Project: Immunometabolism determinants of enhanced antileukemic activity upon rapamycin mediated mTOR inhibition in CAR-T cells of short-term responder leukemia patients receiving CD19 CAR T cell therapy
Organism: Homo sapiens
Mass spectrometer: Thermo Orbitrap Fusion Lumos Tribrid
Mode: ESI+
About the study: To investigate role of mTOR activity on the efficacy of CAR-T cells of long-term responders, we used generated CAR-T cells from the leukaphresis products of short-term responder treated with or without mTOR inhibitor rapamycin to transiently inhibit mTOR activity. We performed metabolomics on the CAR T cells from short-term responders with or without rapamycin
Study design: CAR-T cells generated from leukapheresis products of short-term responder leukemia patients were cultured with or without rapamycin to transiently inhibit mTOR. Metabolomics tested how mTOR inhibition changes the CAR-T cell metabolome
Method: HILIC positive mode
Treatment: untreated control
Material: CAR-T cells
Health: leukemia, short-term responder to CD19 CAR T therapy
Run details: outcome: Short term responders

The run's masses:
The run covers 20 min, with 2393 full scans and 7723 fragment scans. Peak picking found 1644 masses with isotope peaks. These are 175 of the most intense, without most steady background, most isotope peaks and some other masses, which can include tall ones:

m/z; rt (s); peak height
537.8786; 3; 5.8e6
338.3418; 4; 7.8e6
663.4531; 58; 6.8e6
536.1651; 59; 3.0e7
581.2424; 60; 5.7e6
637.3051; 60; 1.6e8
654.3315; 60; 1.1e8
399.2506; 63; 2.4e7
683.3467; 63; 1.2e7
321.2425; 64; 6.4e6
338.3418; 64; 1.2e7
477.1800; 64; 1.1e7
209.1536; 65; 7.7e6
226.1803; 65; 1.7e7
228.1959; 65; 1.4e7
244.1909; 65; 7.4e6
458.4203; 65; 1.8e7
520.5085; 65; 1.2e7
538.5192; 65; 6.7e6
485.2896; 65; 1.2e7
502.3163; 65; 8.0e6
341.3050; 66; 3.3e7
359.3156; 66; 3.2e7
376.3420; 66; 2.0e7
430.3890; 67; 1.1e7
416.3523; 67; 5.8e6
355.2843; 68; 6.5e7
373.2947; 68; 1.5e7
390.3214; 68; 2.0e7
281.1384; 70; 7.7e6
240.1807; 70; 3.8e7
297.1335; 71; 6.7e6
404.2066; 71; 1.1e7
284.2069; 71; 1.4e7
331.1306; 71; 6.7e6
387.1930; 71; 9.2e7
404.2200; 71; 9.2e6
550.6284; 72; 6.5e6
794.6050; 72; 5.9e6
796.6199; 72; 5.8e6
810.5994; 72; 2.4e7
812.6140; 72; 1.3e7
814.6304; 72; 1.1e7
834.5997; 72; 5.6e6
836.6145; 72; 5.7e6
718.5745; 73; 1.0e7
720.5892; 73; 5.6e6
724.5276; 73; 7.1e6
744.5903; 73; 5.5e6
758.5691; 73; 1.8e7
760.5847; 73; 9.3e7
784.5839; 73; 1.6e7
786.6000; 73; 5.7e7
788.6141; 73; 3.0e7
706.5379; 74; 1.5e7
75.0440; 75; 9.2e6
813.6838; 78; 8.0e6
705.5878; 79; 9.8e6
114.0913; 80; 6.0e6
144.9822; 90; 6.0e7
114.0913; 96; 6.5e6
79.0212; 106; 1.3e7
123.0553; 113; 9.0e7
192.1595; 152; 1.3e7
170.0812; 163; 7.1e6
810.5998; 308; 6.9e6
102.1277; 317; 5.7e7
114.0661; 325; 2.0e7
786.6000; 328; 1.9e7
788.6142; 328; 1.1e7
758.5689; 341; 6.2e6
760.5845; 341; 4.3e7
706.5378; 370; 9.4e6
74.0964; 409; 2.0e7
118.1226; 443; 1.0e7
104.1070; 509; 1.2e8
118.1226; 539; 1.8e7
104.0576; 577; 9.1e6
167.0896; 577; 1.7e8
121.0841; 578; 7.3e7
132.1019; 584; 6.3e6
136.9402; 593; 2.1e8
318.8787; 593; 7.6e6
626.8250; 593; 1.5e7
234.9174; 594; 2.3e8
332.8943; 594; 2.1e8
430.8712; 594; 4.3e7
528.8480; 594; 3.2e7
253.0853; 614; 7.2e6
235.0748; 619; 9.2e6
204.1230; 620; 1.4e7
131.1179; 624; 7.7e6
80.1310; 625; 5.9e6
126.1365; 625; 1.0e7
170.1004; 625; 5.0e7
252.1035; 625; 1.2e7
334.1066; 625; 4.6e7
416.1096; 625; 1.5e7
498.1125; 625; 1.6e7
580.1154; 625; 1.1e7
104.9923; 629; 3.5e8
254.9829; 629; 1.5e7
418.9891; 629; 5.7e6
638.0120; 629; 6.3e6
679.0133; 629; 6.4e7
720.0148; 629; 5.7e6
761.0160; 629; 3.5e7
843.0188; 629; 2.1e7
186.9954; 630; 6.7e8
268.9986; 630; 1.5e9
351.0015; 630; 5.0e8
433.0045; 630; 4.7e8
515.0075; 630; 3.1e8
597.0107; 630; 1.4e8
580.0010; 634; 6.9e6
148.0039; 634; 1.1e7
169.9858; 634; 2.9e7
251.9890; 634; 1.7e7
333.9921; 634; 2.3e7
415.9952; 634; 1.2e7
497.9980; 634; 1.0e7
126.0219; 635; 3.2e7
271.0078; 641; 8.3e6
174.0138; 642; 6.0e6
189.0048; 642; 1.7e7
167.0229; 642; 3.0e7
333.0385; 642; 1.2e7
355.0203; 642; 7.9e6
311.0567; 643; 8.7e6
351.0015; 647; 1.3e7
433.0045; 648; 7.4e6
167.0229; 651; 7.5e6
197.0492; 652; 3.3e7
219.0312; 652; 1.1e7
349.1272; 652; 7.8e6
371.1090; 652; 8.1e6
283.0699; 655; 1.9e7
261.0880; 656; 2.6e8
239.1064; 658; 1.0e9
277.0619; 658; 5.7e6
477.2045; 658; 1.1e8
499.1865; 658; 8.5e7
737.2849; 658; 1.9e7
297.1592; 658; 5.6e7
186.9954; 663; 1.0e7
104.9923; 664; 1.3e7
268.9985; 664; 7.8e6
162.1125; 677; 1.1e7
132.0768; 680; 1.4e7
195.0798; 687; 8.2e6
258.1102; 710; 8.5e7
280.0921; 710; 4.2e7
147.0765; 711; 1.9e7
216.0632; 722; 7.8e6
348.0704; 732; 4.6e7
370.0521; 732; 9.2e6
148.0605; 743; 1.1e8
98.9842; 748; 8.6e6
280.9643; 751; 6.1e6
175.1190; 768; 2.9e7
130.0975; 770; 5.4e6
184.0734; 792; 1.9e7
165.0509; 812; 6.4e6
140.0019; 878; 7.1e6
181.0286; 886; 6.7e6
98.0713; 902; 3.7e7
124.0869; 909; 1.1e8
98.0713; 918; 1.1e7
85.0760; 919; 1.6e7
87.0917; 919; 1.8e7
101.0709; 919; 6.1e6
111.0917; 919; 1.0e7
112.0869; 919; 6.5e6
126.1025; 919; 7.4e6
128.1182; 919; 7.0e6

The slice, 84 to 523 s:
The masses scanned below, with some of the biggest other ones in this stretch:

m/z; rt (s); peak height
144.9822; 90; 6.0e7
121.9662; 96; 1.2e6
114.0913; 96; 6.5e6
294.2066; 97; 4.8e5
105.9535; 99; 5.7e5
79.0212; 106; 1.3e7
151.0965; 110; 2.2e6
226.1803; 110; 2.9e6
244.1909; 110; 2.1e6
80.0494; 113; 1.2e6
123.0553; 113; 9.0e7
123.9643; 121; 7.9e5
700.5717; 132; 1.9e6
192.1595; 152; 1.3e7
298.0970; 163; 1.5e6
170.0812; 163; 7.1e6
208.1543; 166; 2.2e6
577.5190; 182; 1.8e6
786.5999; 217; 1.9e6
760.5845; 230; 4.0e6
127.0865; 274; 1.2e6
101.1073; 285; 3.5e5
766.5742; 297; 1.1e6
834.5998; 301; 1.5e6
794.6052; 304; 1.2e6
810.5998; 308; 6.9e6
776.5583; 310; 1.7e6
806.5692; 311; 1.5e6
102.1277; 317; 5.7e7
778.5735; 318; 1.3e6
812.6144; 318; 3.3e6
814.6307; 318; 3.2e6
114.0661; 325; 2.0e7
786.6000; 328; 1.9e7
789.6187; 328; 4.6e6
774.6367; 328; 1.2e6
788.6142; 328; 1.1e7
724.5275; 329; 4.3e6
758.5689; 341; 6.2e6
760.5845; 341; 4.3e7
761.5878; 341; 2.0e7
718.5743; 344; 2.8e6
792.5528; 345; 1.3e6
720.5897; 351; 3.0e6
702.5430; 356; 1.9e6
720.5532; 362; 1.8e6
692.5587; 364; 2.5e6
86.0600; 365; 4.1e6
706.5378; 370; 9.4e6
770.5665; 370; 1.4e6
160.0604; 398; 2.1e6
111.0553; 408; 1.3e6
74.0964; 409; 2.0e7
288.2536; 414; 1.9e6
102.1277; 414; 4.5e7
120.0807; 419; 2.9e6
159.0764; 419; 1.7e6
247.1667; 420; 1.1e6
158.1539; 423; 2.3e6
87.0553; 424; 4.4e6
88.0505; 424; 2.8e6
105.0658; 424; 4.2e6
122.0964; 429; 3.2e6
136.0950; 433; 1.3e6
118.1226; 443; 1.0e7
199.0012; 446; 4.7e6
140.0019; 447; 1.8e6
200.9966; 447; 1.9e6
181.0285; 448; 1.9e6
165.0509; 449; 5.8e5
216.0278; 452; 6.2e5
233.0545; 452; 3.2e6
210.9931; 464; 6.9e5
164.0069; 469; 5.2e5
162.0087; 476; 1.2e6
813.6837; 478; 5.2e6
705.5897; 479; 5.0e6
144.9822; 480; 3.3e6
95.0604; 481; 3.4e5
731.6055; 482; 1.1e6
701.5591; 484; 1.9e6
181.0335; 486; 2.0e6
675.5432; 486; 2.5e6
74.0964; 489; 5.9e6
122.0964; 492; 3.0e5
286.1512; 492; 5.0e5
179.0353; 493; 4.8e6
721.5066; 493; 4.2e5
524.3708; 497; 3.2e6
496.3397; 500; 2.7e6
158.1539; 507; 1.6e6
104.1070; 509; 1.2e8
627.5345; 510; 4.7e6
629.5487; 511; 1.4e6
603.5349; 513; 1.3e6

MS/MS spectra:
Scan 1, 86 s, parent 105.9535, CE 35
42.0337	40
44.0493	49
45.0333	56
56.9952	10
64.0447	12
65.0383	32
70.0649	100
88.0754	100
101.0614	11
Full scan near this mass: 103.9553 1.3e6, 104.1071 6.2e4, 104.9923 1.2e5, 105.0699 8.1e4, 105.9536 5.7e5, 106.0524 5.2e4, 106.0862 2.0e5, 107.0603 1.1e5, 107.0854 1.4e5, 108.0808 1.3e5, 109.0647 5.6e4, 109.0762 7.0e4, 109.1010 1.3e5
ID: Unknown.

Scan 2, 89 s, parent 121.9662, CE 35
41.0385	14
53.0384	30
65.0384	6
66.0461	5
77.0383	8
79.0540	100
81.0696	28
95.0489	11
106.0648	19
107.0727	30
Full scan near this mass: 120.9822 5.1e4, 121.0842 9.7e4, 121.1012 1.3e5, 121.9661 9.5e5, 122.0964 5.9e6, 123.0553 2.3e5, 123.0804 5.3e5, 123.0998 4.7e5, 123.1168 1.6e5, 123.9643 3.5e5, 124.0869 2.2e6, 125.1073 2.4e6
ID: Not annotated. The spectrum may be mixed.

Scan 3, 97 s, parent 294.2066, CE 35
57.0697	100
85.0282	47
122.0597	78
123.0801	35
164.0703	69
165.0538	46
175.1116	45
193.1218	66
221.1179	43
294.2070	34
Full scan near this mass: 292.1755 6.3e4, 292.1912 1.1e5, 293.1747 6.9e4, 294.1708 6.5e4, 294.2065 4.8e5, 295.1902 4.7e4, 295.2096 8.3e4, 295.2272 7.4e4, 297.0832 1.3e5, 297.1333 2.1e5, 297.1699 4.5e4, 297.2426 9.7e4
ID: Likely formula C17H27NO3 ([M+H]+, ion C17H28NO3+).
Peak assignments: 57.0697 = C4H9+; 85.0282 = C4H5O2+; 122.0597 = C7H8NO+; 123.0801 = C8H11O+; 164.0703 = C9H10NO2+; 165.0538 = C9H9O3+; 175.1116 = C12H15O+; 193.1218 = C12H17O2+; 294.2070 = precursor

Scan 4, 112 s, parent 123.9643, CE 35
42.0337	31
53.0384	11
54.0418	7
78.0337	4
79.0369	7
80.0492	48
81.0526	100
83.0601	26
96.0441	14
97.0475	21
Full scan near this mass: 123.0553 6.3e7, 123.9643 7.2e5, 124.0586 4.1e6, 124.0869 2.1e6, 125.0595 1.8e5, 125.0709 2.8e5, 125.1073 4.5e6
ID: No annotation. The spectrum may be mixed.

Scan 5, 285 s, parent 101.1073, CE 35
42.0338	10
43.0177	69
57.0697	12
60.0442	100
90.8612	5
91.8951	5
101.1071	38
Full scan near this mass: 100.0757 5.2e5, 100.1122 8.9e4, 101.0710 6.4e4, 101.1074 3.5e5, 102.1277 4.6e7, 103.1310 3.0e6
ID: Ion formula probably C5H13N2+. This spectrum alone may not be enough to confirm it. Much of the strong signal is not assigned to this ion.

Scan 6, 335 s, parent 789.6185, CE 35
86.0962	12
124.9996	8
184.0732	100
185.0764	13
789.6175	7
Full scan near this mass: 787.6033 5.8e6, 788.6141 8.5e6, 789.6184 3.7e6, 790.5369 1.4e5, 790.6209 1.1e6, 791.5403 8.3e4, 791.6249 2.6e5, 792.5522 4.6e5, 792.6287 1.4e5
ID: Likely the lipid PC 36:1 (C44H86NO8P, [M+H]+). The selected precursor is its M+1 isotope peak.

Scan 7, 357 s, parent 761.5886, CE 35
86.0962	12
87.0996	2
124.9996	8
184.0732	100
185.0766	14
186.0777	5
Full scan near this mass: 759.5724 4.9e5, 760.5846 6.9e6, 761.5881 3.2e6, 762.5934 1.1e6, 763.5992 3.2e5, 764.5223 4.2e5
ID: Likely the lipid PC 34:1 (C42H82NO8P, [M+H]+). The selected precursor is its M+1 isotope peak.

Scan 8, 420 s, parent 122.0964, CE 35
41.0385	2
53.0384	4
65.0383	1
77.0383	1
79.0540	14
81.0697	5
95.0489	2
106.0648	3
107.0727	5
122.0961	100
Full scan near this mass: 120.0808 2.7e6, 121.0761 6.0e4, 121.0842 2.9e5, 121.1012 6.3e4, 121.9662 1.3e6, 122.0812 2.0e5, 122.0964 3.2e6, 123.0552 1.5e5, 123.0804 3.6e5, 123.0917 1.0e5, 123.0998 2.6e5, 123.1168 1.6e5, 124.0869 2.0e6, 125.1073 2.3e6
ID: Composition C8H12N+; not identified further.
Peak assignments: 41.0385 = C3H5+; 53.0384 = C4H5+; 65.0383 = C5H5+; 77.0383 = C6H5+; 79.0540 = C6H7+; 81.0697 = C6H9+; 106.0648 = C7H8N+; 107.0727 = C7H9N+•; 122.0961 = precursor

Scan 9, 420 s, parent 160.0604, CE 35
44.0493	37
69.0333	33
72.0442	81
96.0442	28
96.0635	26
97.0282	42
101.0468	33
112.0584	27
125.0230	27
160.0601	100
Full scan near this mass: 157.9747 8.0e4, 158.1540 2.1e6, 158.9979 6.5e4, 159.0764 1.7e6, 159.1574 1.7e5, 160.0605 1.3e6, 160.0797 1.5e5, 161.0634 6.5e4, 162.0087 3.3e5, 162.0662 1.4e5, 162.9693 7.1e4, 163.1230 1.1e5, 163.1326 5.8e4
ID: Composition C6H10NO4+; not identified further.
Peak assignments: 44.0493 = C2H6N+; 69.0333 = C4H5O+; 72.0442 = C3H6NO+; 96.0442 = C5H6NO+; 97.0282 = C5H5O2+; 125.0230 = C6H5O3+; 160.0601 = precursor
Chance of each structure for C6H11NO5 [M+H-H2O]+: 2-amino-2-(3,4,5-trihydroxyoxolan-2-yl)acetaldehyde, NC(C=O)C1OC(O)C(O)C1O: 10%; 4-amino-3,5,6-trihydroxyoxane-2-carbaldehyde, NC1C(O)C(O)OC(C=O)C1O: 8%; 5-amino-3,4,6-trihydroxyoxane-2-carbaldehyde, NC1C(O)OC(C=O)C(O)C1O: 3%; none of these: 79%

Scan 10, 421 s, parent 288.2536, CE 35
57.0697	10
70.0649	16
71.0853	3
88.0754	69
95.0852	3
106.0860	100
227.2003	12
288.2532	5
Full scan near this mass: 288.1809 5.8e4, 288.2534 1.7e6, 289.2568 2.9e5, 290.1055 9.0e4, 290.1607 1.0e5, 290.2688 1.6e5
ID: C16H33NO3, seen as [M+H]+. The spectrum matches Lauryl diethanolamide, CCCCCCCCCCCC(=O)N(CCO)CCO (MSI level 2). The spectrum does not place double bonds or branches.
Peak assignments: 57.0697 = C4H9+; 70.0649 = C4H8N+; 71.0853 = C5H11+; 88.0754 = C4H10NO+; 95.0852 = C7H11+; 106.0860 = C4H12NO2+; 227.2003 = C14H27O2+; 288.2532 = precursor

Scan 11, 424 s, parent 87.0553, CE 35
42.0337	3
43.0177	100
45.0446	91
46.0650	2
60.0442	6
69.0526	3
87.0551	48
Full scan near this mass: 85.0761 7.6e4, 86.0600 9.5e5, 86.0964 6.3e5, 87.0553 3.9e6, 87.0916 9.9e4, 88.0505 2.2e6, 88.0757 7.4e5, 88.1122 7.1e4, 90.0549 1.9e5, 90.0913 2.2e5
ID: Likely formula C3H6N2O ([M+H]+, ion C3H7N2O+).
Peak assignments: 43.0177 = C2H3O+; 60.0442 = C2H6NO+; 87.0551 = precursor

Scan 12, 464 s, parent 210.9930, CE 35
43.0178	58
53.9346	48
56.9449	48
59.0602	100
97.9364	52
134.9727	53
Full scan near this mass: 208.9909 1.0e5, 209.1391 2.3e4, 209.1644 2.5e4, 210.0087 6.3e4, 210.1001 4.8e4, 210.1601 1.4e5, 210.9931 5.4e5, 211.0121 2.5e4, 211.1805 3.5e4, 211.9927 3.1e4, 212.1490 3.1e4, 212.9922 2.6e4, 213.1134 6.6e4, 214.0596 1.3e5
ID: Likely inorganic or metal-containing ion.

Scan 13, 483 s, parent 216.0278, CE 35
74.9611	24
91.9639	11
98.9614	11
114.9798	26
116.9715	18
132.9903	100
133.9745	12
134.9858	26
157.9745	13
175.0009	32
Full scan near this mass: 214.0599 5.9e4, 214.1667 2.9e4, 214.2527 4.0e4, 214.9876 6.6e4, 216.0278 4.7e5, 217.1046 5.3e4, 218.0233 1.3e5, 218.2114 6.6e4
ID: Likely inorganic or metal-containing ion.

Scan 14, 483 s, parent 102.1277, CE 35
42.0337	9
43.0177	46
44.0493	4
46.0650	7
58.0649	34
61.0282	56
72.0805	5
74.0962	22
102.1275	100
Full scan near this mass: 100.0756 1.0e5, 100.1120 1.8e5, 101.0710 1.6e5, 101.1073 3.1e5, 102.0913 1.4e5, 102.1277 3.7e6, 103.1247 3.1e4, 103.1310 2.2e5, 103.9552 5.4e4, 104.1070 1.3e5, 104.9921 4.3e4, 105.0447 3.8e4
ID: Composition C6H16N+; not identified further.

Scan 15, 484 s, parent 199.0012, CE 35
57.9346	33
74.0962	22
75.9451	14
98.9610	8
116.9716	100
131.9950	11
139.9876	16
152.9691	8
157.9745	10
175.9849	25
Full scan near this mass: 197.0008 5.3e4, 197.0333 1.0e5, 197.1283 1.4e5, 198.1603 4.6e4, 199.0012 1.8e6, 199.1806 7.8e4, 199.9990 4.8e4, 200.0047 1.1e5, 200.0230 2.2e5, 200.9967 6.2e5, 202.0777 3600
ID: Likely inorganic or metal-containing ion.

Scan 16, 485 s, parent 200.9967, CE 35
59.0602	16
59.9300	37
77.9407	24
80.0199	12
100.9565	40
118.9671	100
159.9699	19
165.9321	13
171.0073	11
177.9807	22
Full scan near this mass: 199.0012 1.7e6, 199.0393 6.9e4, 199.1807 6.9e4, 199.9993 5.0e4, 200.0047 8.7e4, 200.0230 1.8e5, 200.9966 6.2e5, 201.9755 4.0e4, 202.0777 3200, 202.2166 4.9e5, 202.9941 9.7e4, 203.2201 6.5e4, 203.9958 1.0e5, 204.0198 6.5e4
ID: Likely inorganic or metal-containing ion.

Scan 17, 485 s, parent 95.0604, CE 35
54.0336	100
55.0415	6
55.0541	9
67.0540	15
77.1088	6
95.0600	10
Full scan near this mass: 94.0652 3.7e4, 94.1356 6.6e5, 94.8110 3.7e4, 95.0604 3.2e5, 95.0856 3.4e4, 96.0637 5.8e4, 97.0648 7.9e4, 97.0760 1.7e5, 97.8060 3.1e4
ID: Fragments with one fitting formula: 67.0540 C5H7+, 54.0336 C3H4N+.

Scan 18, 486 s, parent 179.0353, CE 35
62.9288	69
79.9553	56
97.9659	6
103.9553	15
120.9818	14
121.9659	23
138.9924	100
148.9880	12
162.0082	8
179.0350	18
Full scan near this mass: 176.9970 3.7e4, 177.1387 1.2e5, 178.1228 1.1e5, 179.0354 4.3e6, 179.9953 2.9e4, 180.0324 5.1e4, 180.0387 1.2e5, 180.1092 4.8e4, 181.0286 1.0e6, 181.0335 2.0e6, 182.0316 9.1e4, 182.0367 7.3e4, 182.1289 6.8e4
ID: Likely inorganic or metal-containing ion. A better scan would help confirm this.

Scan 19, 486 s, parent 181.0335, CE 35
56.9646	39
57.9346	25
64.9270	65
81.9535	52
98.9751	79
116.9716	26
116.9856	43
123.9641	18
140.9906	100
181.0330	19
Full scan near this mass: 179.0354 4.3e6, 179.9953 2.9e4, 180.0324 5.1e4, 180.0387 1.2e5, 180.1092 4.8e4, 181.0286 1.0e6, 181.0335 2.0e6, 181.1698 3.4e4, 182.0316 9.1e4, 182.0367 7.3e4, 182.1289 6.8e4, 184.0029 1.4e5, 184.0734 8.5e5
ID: Likely inorganic or metal-containing ion.

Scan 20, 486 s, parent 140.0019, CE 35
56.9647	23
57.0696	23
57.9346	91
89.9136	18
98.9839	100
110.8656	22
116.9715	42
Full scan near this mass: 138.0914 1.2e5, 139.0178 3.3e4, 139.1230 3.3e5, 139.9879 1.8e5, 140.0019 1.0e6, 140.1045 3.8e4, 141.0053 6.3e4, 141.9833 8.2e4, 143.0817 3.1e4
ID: Likely inorganic or metal-containing ion.

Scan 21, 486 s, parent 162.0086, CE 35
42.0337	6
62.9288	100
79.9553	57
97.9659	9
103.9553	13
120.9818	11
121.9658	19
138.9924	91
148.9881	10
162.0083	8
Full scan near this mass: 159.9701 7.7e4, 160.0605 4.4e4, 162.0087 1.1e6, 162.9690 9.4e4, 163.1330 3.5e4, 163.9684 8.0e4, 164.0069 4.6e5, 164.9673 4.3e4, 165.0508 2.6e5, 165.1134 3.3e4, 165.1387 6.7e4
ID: Likely inorganic or metal-containing ion.

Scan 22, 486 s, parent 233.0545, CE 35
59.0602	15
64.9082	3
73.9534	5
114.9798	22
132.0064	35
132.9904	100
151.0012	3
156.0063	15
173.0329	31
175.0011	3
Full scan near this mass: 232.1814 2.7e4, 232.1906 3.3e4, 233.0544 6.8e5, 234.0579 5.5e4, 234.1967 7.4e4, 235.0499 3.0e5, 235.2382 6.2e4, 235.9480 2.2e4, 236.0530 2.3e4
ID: Losses from the precursor: C2H4O2 to 173.0329. Fragments with one fitting formula: 59.0602 C2H7N2+.

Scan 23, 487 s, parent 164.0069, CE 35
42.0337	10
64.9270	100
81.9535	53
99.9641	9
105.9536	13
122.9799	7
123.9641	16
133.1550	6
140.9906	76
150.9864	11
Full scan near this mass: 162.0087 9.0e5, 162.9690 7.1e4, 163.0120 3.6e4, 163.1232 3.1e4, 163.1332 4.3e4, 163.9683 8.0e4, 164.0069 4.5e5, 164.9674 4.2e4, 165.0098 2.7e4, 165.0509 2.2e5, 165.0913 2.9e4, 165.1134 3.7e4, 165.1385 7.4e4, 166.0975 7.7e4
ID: Likely inorganic or metal-containing ion.

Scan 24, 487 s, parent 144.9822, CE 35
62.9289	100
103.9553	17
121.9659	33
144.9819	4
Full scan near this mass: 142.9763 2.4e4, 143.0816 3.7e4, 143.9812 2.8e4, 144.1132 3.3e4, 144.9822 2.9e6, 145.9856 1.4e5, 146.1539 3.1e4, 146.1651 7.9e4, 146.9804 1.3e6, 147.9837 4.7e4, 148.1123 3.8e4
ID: Likely inorganic or metal-containing ion.

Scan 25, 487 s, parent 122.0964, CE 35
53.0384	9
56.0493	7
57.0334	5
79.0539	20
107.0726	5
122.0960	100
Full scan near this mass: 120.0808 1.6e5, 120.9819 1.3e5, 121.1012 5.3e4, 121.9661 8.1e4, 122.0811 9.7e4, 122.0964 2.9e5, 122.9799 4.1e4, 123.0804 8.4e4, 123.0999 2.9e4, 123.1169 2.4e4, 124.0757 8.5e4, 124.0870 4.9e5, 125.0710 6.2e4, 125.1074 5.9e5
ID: Likely formula C8H11N ([M+H]+, ion C8H12N+).
Peak assignments: 53.0384 = C4H5+; 56.0493 = C3H6N+; 79.0539 = C6H7+; 107.0726 = C7H9N+•; 122.0960 = precursor
Chance of each structure: 2,4,6-Trimethylpyridine, Cc1cc(C)nc(C)c1 as [M+H]+: 23%; 2,3,6-trimethylpyridine, Cc1ccc(C)c(C)n1 as [M+H]+: 8%; 1,2,5-trimethylpyridin-1-ium, Cc1ccc(C)[n+](C)c1 as [M]+: 3%; none of these: 66%

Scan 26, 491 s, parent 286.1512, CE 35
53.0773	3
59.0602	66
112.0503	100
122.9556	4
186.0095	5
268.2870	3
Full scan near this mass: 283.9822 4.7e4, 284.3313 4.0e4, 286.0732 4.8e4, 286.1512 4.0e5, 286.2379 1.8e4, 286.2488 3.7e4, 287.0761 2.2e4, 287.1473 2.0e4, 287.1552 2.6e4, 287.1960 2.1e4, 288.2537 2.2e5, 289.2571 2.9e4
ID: Ion formula probably C11H20N5O4+.
Peak assignments: 59.0602 = C2H7N2+; 112.0503 = C4H6N3O+

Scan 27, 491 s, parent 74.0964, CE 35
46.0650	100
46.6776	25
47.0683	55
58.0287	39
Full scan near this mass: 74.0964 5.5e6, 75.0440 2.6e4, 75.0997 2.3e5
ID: Composition C4H12N+; not identified further. Much of the strong signal is not assigned to this ion.

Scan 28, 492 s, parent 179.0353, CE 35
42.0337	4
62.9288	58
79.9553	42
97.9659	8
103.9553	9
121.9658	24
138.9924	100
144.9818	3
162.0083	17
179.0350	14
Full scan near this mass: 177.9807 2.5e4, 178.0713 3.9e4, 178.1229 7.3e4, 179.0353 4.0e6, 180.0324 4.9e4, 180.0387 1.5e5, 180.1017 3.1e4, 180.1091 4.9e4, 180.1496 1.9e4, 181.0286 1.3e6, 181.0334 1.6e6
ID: Likely inorganic or metal-containing ion. A better scan would help confirm this.

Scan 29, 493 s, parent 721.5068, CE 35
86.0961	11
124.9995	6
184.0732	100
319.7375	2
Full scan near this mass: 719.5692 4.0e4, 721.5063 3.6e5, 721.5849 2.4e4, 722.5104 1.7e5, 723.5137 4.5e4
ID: Fragments with one fitting formula: 86.0961 C5H12N+. Ranked ion formulas (unconfirmed): C44H70N2O4P+ 0.21.

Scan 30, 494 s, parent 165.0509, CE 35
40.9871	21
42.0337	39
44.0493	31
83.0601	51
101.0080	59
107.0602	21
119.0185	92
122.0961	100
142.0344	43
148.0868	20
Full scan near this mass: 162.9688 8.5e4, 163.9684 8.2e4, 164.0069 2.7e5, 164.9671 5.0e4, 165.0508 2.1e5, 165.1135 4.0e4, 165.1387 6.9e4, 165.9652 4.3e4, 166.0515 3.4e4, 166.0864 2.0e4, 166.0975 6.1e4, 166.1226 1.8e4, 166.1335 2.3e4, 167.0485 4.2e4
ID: Not annotated.

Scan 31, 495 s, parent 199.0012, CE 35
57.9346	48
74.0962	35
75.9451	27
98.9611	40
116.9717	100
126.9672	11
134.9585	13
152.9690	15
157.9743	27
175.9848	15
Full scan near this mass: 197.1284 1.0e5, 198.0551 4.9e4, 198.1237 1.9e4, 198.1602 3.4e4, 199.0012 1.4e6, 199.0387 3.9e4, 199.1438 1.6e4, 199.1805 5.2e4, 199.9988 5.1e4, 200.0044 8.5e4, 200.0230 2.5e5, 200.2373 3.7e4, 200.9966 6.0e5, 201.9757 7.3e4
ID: Likely inorganic or metal-containing ion.

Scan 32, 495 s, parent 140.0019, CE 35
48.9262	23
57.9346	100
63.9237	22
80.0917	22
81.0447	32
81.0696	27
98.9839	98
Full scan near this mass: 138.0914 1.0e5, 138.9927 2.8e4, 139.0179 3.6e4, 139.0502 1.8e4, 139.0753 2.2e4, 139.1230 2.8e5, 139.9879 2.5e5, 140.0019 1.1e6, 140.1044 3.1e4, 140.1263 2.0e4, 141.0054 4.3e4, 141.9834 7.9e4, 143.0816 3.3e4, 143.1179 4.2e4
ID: Likely inorganic or metal-containing ion.

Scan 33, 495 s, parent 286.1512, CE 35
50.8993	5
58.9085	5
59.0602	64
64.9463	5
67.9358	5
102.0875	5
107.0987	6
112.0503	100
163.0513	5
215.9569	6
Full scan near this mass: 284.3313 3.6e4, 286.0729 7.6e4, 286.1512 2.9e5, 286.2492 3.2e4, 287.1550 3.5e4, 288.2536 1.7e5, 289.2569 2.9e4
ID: Ion formula probably C11H20N5O4+.
Peak assignments: 59.0602 = C2H7N2+; 112.0503 = C4H6N3O+

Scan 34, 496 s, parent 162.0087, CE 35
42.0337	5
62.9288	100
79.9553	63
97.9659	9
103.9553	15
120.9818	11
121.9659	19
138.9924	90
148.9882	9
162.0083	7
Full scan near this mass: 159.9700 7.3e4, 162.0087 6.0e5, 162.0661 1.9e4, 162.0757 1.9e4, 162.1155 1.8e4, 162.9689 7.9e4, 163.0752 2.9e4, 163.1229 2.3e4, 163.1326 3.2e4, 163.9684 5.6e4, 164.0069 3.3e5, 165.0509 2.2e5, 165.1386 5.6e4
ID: Likely inorganic or metal-containing ion.

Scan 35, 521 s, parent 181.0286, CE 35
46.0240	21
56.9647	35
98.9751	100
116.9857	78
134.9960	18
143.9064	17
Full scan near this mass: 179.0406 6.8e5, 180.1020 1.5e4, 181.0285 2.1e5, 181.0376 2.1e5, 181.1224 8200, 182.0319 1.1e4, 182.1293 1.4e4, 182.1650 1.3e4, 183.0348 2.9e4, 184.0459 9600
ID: Likely inorganic or metal-containing ion. The spectrum may be mixed.

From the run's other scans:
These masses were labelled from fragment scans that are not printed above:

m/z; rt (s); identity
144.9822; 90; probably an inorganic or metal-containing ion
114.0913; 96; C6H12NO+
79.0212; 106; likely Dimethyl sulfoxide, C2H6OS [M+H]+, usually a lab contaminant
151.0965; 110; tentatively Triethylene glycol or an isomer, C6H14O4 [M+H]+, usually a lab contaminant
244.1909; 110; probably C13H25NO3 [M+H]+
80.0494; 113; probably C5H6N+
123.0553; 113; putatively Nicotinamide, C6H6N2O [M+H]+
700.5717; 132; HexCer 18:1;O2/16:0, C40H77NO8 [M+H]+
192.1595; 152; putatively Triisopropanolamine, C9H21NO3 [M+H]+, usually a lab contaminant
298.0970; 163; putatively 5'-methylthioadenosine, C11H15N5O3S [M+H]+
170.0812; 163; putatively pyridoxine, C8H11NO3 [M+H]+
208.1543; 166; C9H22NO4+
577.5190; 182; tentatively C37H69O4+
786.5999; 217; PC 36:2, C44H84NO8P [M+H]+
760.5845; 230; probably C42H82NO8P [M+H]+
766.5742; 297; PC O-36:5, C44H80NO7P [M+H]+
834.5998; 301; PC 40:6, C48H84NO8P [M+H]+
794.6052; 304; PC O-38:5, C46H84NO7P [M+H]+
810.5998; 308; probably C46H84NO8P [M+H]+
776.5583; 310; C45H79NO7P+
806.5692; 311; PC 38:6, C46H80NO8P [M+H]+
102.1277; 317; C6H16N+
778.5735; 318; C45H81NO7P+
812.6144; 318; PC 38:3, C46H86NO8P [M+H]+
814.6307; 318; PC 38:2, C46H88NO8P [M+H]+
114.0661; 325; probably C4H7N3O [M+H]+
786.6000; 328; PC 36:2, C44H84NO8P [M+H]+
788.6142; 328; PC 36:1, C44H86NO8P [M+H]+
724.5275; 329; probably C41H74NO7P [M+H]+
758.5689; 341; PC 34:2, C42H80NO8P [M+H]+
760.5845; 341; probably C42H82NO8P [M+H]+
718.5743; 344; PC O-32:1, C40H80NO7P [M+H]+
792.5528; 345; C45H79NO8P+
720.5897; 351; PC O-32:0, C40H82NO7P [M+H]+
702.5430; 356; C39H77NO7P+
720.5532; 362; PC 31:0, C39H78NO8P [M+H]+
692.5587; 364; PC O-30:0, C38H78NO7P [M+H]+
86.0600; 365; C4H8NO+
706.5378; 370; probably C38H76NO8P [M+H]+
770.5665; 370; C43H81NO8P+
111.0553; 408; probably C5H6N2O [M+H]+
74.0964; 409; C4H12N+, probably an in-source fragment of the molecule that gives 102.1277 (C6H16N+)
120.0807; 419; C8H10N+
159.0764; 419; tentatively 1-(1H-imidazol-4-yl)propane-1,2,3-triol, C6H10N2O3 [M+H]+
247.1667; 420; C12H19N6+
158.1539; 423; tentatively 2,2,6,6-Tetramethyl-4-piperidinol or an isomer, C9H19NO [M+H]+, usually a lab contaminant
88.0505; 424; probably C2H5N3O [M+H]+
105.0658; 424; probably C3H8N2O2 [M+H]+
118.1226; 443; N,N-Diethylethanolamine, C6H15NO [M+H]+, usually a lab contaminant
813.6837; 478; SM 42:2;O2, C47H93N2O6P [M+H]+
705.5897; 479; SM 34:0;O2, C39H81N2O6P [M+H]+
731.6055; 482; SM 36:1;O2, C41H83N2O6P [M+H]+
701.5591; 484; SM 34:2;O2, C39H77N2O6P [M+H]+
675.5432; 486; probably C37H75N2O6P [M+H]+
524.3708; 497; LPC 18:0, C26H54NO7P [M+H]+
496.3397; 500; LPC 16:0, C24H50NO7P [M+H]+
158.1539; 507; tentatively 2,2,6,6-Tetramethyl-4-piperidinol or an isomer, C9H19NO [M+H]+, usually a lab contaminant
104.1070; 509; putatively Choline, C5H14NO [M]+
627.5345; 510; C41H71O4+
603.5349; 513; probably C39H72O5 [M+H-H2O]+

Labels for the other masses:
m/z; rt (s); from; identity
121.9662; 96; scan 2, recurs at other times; unknown (perhaps background, or a peak's tail)
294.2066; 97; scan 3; probably C17H27NO3 [M+H]+
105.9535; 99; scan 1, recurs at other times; unknown (perhaps background, or a peak's tail)
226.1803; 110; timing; probably [M+H-H2O]+ of the molecule that gives 244.1909 (C13H25NO3)
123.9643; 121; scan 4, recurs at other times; unknown (perhaps background, or a peak's tail)
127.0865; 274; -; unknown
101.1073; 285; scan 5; tentatively C5H13N2+ (the spectrum may be mixed)
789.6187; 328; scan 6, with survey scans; probably an isotope peak of 788.6142
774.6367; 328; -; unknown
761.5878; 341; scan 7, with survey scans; probably an isotope peak of 760.5845
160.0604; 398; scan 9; C6H10NO4+
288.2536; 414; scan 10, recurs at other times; putatively Lauryl diethanolamide or an isomer, C16H33NO3 [M+H]+, usually a lab contaminant (perhaps background, or a peak's tail)
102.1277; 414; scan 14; probably C6H16N+
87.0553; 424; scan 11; probably C3H6N2O [M+H]+
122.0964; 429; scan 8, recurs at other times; C8H12N+ (perhaps background, or a peak's tail)
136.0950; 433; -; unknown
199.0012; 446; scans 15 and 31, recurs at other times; probably an inorganic or metal-containing ion (perhaps background, or a peak's tail)
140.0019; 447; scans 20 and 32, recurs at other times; probably an inorganic or metal-containing ion (perhaps background, or a peak's tail)
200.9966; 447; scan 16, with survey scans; probably an isotope peak of 199.0012
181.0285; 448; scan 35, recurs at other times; probably an inorganic or metal-containing ion (perhaps background, or a peak's tail)
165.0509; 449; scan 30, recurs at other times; unknown (perhaps background, or a peak's tail)
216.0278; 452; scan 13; probably an inorganic or metal-containing ion
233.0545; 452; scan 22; unknown
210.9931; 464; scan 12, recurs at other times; probably an inorganic or metal-containing ion (perhaps background, or a peak's tail)
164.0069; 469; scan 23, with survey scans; probably an isotope peak of 162.0087
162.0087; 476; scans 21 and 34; probably an inorganic or metal-containing ion
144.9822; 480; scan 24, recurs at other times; probably an inorganic or metal-containing ion (perhaps background, or a peak's tail)
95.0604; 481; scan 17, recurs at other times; unknown (perhaps background, or a peak's tail)
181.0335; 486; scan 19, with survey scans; probably an isotope peak of 179.0353
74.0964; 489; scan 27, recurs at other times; probably C4H12N+ (the spectrum may be mixed) (perhaps background, or a peak's tail)
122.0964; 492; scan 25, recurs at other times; probably C8H11N [M+H]+ (perhaps background, or a peak's tail)
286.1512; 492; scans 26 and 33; tentatively C11H20N5O4+
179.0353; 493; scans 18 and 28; probably an inorganic or metal-containing ion
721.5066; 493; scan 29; unknown
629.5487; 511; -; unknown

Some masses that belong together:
- At 110 s, 2 masses probably come from one molecule, C13H25NO3: 244.1909 [M+H]+ and 226.1803 [M+H-H2O]+.